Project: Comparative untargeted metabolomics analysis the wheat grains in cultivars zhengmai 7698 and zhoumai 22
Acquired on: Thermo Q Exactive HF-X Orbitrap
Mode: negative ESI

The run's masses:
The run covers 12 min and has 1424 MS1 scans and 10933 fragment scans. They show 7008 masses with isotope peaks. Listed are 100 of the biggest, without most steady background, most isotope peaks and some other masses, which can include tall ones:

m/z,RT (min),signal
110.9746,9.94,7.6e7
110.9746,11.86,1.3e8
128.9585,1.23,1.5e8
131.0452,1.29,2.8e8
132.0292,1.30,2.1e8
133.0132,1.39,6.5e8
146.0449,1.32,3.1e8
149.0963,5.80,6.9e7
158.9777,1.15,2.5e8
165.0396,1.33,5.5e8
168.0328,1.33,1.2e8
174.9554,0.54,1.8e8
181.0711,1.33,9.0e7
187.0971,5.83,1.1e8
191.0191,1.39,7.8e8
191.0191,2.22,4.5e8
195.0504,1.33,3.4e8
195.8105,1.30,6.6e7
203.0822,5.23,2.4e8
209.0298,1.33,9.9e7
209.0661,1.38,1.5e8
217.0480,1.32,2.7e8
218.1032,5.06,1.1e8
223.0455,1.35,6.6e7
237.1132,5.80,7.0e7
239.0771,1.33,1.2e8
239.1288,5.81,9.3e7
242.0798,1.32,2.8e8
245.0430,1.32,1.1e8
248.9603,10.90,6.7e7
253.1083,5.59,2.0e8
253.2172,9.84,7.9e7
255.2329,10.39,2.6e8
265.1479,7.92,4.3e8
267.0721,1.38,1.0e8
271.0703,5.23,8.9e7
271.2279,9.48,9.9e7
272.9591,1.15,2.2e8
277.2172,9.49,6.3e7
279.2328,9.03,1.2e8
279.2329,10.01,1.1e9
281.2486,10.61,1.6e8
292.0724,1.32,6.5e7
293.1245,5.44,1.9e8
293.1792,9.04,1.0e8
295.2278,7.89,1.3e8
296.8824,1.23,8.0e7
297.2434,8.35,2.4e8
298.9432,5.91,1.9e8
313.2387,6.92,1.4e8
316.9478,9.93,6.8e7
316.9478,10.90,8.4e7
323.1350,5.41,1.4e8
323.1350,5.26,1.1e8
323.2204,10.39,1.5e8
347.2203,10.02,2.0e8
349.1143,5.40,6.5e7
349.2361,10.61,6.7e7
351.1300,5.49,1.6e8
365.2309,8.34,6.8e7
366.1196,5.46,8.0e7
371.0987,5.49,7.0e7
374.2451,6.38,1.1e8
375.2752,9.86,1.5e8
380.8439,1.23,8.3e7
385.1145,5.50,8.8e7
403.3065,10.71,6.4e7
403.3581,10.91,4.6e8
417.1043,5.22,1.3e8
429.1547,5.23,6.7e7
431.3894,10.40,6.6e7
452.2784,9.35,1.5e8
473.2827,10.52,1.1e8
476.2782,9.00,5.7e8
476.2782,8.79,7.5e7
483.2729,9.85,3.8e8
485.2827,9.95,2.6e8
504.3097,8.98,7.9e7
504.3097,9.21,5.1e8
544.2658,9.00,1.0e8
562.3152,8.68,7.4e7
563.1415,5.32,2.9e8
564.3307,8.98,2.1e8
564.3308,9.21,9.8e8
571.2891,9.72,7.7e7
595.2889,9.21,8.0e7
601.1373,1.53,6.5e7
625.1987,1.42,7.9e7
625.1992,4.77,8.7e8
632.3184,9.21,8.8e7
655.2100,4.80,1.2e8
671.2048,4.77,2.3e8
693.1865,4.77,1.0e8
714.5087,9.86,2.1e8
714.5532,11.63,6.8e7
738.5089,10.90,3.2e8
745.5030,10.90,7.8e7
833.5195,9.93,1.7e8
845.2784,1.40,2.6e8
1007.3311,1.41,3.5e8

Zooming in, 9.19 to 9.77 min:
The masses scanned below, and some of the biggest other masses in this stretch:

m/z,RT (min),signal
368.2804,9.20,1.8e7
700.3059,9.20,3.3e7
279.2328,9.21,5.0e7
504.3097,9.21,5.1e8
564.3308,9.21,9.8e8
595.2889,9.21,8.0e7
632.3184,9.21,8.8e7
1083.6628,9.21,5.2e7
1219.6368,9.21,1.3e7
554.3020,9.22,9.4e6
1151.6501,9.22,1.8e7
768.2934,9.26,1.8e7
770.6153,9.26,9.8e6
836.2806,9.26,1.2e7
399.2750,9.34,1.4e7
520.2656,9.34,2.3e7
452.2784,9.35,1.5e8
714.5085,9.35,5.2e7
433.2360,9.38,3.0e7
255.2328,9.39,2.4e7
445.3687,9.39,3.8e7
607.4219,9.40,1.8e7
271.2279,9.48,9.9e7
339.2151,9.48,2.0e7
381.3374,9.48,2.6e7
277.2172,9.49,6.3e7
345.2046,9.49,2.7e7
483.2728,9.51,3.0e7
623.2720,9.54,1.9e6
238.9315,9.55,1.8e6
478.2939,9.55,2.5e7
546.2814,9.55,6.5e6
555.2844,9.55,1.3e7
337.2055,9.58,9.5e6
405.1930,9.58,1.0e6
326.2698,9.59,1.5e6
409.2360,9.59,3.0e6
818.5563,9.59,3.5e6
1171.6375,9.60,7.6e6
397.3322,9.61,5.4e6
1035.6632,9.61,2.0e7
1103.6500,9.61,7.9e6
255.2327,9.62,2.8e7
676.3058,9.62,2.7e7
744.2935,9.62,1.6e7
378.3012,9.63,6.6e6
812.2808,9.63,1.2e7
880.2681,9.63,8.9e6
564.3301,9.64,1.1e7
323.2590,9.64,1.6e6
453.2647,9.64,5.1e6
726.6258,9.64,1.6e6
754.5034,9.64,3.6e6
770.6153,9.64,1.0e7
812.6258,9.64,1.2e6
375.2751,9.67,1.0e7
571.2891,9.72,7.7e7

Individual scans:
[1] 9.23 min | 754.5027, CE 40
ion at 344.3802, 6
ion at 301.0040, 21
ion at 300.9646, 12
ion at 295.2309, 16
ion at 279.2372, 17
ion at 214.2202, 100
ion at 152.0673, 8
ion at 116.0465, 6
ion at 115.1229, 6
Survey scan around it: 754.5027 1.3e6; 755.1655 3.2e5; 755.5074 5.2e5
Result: Tentative composition C41H73NO9P-. A better scan would help confirm this. Some main peaks are unassigned, so the spectrum may be mixed.

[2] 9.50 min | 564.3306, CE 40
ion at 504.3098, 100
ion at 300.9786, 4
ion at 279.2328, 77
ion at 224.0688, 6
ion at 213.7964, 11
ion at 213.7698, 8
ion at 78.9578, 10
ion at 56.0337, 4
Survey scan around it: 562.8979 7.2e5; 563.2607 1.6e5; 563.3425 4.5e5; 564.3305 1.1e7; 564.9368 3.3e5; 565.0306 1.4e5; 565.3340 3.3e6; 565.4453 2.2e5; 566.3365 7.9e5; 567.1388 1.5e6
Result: Fragments are those of a lysophosphatidylcholine. Mass fits LPC 18:2, C26H50NO7P, as [M+HCOO]-.

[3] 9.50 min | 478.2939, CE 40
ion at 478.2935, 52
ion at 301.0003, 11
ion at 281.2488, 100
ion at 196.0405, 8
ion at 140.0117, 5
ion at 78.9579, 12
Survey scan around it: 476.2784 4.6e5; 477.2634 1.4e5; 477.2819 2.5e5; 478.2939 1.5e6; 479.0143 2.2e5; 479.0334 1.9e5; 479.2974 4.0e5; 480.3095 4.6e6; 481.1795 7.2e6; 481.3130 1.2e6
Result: Peaks explained: 140.0117 C2H7NO4P-, 78.9579 O3P-. Lipid: LPE 18:1 (C23H46NO7P, [M-H]-). The chain is known only by its carbons and double bonds.

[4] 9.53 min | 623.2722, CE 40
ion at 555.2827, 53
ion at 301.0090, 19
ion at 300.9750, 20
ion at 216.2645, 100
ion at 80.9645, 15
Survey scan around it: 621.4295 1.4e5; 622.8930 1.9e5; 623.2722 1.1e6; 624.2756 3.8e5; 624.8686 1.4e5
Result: Tentative composition C26H48NaO13S-. Another ion of the same compound would help confirm this. Some main peaks are unassigned, so the spectrum may be mixed.

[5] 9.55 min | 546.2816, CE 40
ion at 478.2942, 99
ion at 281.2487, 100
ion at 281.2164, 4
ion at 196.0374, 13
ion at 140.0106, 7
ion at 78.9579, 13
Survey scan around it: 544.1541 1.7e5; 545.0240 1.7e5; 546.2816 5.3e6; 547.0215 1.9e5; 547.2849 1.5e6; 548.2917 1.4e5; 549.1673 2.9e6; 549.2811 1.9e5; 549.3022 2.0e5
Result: Elutes with scan 3, and together they fit one molecule, C23H46NO7P, as [M-H]- there and [M-H+HCOONa]- here. The ion is then C24H46NNaO9P-.

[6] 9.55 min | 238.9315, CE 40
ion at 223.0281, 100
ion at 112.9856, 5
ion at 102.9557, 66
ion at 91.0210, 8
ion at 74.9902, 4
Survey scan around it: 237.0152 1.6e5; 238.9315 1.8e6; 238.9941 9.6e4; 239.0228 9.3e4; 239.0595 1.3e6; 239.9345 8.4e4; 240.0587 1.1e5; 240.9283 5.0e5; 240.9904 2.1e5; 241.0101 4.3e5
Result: Probably not a sample metabolite as such: salt cluster ion, C3H3O6ClNa3-. A better scan would help confirm this. Confidence 0.92.

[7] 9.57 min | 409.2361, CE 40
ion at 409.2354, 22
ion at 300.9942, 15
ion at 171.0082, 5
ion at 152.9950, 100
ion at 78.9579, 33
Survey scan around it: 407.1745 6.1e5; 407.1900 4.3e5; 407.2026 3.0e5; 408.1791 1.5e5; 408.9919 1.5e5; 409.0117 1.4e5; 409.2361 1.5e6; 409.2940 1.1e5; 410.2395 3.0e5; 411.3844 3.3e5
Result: Peaks explained: 152.9950 C3H6O5P-, 78.9579 O3P-. Likely the lipid LPA 16:0 (C19H39O7P, [M-H]-). Confidence 0.83.

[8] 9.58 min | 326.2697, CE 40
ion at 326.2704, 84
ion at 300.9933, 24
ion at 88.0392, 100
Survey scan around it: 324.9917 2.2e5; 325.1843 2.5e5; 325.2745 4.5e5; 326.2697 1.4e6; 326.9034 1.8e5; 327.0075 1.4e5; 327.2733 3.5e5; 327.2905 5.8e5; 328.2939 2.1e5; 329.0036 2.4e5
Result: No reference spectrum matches. Candidate ion formulas, none certain: C19H36NO3- 0.79. The first would be C19H37NO3 as [M-H]-.

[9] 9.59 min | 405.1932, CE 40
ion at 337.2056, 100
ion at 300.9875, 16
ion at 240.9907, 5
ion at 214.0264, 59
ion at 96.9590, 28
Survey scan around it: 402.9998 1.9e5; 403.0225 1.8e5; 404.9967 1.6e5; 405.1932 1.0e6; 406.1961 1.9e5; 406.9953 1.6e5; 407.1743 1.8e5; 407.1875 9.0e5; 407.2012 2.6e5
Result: Ion formula C17H34NaO7S-; adduct and structure open. Another ion of the same compound would help confirm this.

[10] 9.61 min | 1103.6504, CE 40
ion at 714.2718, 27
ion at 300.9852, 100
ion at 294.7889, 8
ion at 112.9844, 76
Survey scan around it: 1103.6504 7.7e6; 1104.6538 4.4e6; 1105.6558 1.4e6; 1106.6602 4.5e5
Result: Tentative composition C60H95O18-. A better scan would help confirm this.

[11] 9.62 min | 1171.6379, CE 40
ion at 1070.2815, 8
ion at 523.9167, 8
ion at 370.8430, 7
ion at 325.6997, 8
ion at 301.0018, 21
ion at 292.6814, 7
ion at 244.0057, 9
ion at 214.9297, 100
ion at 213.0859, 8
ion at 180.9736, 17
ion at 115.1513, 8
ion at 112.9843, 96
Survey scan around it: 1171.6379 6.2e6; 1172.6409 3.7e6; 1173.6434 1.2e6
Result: Tentative composition C61H96NaO20-. Another ion of the same compound would help confirm this. Confidence 0.73.

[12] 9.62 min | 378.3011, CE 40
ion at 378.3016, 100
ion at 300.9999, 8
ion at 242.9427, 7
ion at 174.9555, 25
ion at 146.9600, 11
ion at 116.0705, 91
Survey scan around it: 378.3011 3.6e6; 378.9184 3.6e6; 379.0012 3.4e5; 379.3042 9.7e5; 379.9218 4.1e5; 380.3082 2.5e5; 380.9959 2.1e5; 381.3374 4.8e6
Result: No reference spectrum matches. Candidate ion formulas, none certain: C23H40NO3- 0.78. The first would be C23H41NO3 as [M-H]-. The spectrum may be mixed.

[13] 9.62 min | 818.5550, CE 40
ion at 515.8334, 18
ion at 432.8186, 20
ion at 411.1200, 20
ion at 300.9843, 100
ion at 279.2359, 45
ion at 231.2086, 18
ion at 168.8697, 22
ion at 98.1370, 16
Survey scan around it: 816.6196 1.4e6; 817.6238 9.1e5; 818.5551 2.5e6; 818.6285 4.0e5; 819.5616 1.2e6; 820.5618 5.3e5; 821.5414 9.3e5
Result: Tentative composition C43H81NO11P-.

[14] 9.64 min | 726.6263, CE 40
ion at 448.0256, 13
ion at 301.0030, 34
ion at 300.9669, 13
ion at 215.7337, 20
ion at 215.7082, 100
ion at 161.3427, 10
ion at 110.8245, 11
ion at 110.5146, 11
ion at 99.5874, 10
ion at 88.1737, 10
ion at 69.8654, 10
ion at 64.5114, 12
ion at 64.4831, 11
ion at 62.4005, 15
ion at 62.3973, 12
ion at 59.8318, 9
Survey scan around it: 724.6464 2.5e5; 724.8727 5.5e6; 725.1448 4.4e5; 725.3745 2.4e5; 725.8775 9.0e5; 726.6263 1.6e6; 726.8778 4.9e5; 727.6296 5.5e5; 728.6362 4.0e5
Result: Ion formula C43H84NO7-; adduct and structure open. Another ion of the same compound would help confirm this. Some main peaks are unassigned, so the spectrum may be mixed.

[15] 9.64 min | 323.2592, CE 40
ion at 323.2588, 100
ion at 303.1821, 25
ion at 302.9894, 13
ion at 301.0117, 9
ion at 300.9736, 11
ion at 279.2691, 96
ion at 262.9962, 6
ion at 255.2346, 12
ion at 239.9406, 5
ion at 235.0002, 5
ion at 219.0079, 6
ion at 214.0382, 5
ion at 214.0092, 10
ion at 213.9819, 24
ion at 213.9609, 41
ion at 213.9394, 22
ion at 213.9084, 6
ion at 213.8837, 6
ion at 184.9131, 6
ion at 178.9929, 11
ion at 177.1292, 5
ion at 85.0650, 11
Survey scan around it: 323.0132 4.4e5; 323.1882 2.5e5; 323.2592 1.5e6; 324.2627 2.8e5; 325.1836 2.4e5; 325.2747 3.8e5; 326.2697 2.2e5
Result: Tentative composition C20H35O3-.

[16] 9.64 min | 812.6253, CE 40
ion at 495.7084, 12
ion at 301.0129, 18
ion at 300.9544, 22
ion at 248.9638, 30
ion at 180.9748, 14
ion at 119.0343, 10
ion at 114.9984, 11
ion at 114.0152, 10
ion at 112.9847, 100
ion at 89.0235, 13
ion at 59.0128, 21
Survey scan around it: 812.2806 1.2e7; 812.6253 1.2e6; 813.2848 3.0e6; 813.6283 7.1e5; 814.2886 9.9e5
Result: Tentative composition C46H86NO10-. Some main peaks are unassigned, so the spectrum may be mixed. The spectrum may be mixed.

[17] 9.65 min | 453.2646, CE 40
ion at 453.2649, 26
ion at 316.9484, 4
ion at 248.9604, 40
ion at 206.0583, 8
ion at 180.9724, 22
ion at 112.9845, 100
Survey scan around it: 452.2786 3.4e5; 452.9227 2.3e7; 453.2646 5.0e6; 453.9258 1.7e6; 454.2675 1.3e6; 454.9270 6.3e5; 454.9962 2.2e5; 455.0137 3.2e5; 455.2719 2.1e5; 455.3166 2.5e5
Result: C28H37O5-; most likely C28H38O5 as [M-H]-. No structure assigned. Some main peaks are unassigned, so the spectrum may be mixed. The spectrum may be mixed.

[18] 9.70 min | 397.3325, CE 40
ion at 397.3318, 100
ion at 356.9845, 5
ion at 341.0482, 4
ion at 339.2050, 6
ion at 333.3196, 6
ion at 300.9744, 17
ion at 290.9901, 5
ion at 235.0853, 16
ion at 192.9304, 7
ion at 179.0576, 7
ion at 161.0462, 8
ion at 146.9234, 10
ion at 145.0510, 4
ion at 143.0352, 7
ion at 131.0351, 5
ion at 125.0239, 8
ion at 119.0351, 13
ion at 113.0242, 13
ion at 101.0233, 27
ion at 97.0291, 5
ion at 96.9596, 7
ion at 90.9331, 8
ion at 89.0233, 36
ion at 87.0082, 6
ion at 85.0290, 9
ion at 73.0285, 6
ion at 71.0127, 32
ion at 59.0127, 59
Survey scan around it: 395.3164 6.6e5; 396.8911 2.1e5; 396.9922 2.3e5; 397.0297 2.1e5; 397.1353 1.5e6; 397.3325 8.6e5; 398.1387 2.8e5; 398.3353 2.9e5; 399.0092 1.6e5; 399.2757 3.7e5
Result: Tentative composition C24H45O4-. Another ion of the same compound would help confirm this. Confidence 0.63. The spectrum may be mixed.

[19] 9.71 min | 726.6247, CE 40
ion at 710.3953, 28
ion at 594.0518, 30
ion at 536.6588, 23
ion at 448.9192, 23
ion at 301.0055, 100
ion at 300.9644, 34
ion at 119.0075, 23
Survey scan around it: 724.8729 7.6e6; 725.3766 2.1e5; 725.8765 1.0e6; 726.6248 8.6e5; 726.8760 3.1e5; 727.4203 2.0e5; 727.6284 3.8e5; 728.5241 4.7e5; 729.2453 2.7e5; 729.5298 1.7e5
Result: Tentative composition C43H84NO7-. Another ion of the same compound would help confirm this. Some main peaks are unassigned, so the spectrum may be mixed. The spectrum may be mixed.

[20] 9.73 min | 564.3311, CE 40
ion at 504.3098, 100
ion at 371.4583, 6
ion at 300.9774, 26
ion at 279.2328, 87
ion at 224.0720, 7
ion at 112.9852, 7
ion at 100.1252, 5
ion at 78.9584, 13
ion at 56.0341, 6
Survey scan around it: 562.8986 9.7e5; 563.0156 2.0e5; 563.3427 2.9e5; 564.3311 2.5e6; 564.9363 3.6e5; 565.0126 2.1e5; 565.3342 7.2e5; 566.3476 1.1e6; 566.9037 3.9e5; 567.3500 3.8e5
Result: Lipid: LPC 18:2 (C26H50NO7P, [M+HCOO]-). The chain is known only by its carbons and double bonds.

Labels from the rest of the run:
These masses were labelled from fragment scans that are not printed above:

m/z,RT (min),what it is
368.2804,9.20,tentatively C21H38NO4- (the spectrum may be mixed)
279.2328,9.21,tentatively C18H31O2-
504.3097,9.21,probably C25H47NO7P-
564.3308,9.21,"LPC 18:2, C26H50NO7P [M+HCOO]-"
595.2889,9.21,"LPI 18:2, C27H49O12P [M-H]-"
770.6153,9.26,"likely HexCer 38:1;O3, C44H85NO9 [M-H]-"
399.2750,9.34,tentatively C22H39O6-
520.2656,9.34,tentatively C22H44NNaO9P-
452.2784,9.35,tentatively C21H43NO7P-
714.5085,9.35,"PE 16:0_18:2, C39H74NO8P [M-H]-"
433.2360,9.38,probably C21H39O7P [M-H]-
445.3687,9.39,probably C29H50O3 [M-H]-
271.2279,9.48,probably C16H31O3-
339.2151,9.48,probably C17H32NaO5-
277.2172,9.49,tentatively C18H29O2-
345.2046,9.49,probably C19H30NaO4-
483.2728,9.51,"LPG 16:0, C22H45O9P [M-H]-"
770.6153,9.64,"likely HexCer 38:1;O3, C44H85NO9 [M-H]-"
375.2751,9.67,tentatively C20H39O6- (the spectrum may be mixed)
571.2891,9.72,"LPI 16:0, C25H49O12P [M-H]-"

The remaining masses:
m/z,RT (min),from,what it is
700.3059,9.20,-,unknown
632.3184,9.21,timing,probably [M+HCOO+HCOONa]- of the molecule that gives 564.3308 (LPC 18:2)
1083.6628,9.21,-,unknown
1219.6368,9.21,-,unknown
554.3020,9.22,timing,probably [M+Cl]- of the molecule that gives 564.3308 (LPC 18:2)
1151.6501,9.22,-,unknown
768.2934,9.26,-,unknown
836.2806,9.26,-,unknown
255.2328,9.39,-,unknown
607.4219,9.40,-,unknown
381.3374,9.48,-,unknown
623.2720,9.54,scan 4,tentatively C26H48NaO13S- (the spectrum may be mixed)
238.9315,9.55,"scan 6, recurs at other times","probably a salt cluster ion (perhaps background, or a peak's tail)"
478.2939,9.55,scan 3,"LPE 18:1, C23H46NO7P [M-H]-"
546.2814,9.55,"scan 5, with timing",probably [M-H+HCOONa]- of the molecule that gives 478.2939 (LPE 18:1)
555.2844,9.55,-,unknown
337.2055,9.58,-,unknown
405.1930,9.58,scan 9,probably C17H34NaO7S-
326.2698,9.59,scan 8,unknown
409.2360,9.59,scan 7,"likely LPA 16:0, C19H39O7P [M-H]-"
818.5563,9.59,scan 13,tentatively C43H81NO11P-
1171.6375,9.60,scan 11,tentatively C61H96NaO20-
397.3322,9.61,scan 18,tentatively C24H45O4- (the spectrum may be mixed)
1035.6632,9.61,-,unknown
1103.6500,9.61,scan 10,tentatively C60H95O18-
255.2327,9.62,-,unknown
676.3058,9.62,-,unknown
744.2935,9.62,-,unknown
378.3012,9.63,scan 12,unknown
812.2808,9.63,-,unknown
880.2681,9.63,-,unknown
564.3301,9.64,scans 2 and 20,"LPC 18:2, C26H50NO7P [M+HCOO]-"
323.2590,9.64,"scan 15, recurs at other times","tentatively C20H35O3- (perhaps background, or a peak's tail)"
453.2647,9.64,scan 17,probably C28H38O5 [M-H]- (the spectrum may be mixed)
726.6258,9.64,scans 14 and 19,probably C43H84NO7- (the spectrum may be mixed)
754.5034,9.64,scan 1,tentatively C41H73NO9P- (the spectrum may be mixed)
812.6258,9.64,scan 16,tentatively C46H86NO10- (the spectrum may be mixed)

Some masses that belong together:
- At 9.21 min, 3 masses probably come from one molecule, LPC 18:2 (C26H50NO7P): 564.3308 [M+HCOO]-, 554.3020 [M+Cl]- and 632.3184 [M+HCOO+HCOONa]-.
- At 9.55 min, 2 masses probably come from one molecule, LPE 18:1 (C23H46NO7P): 478.2939 [M-H]- and 546.2814 [M-H+HCOONa]-.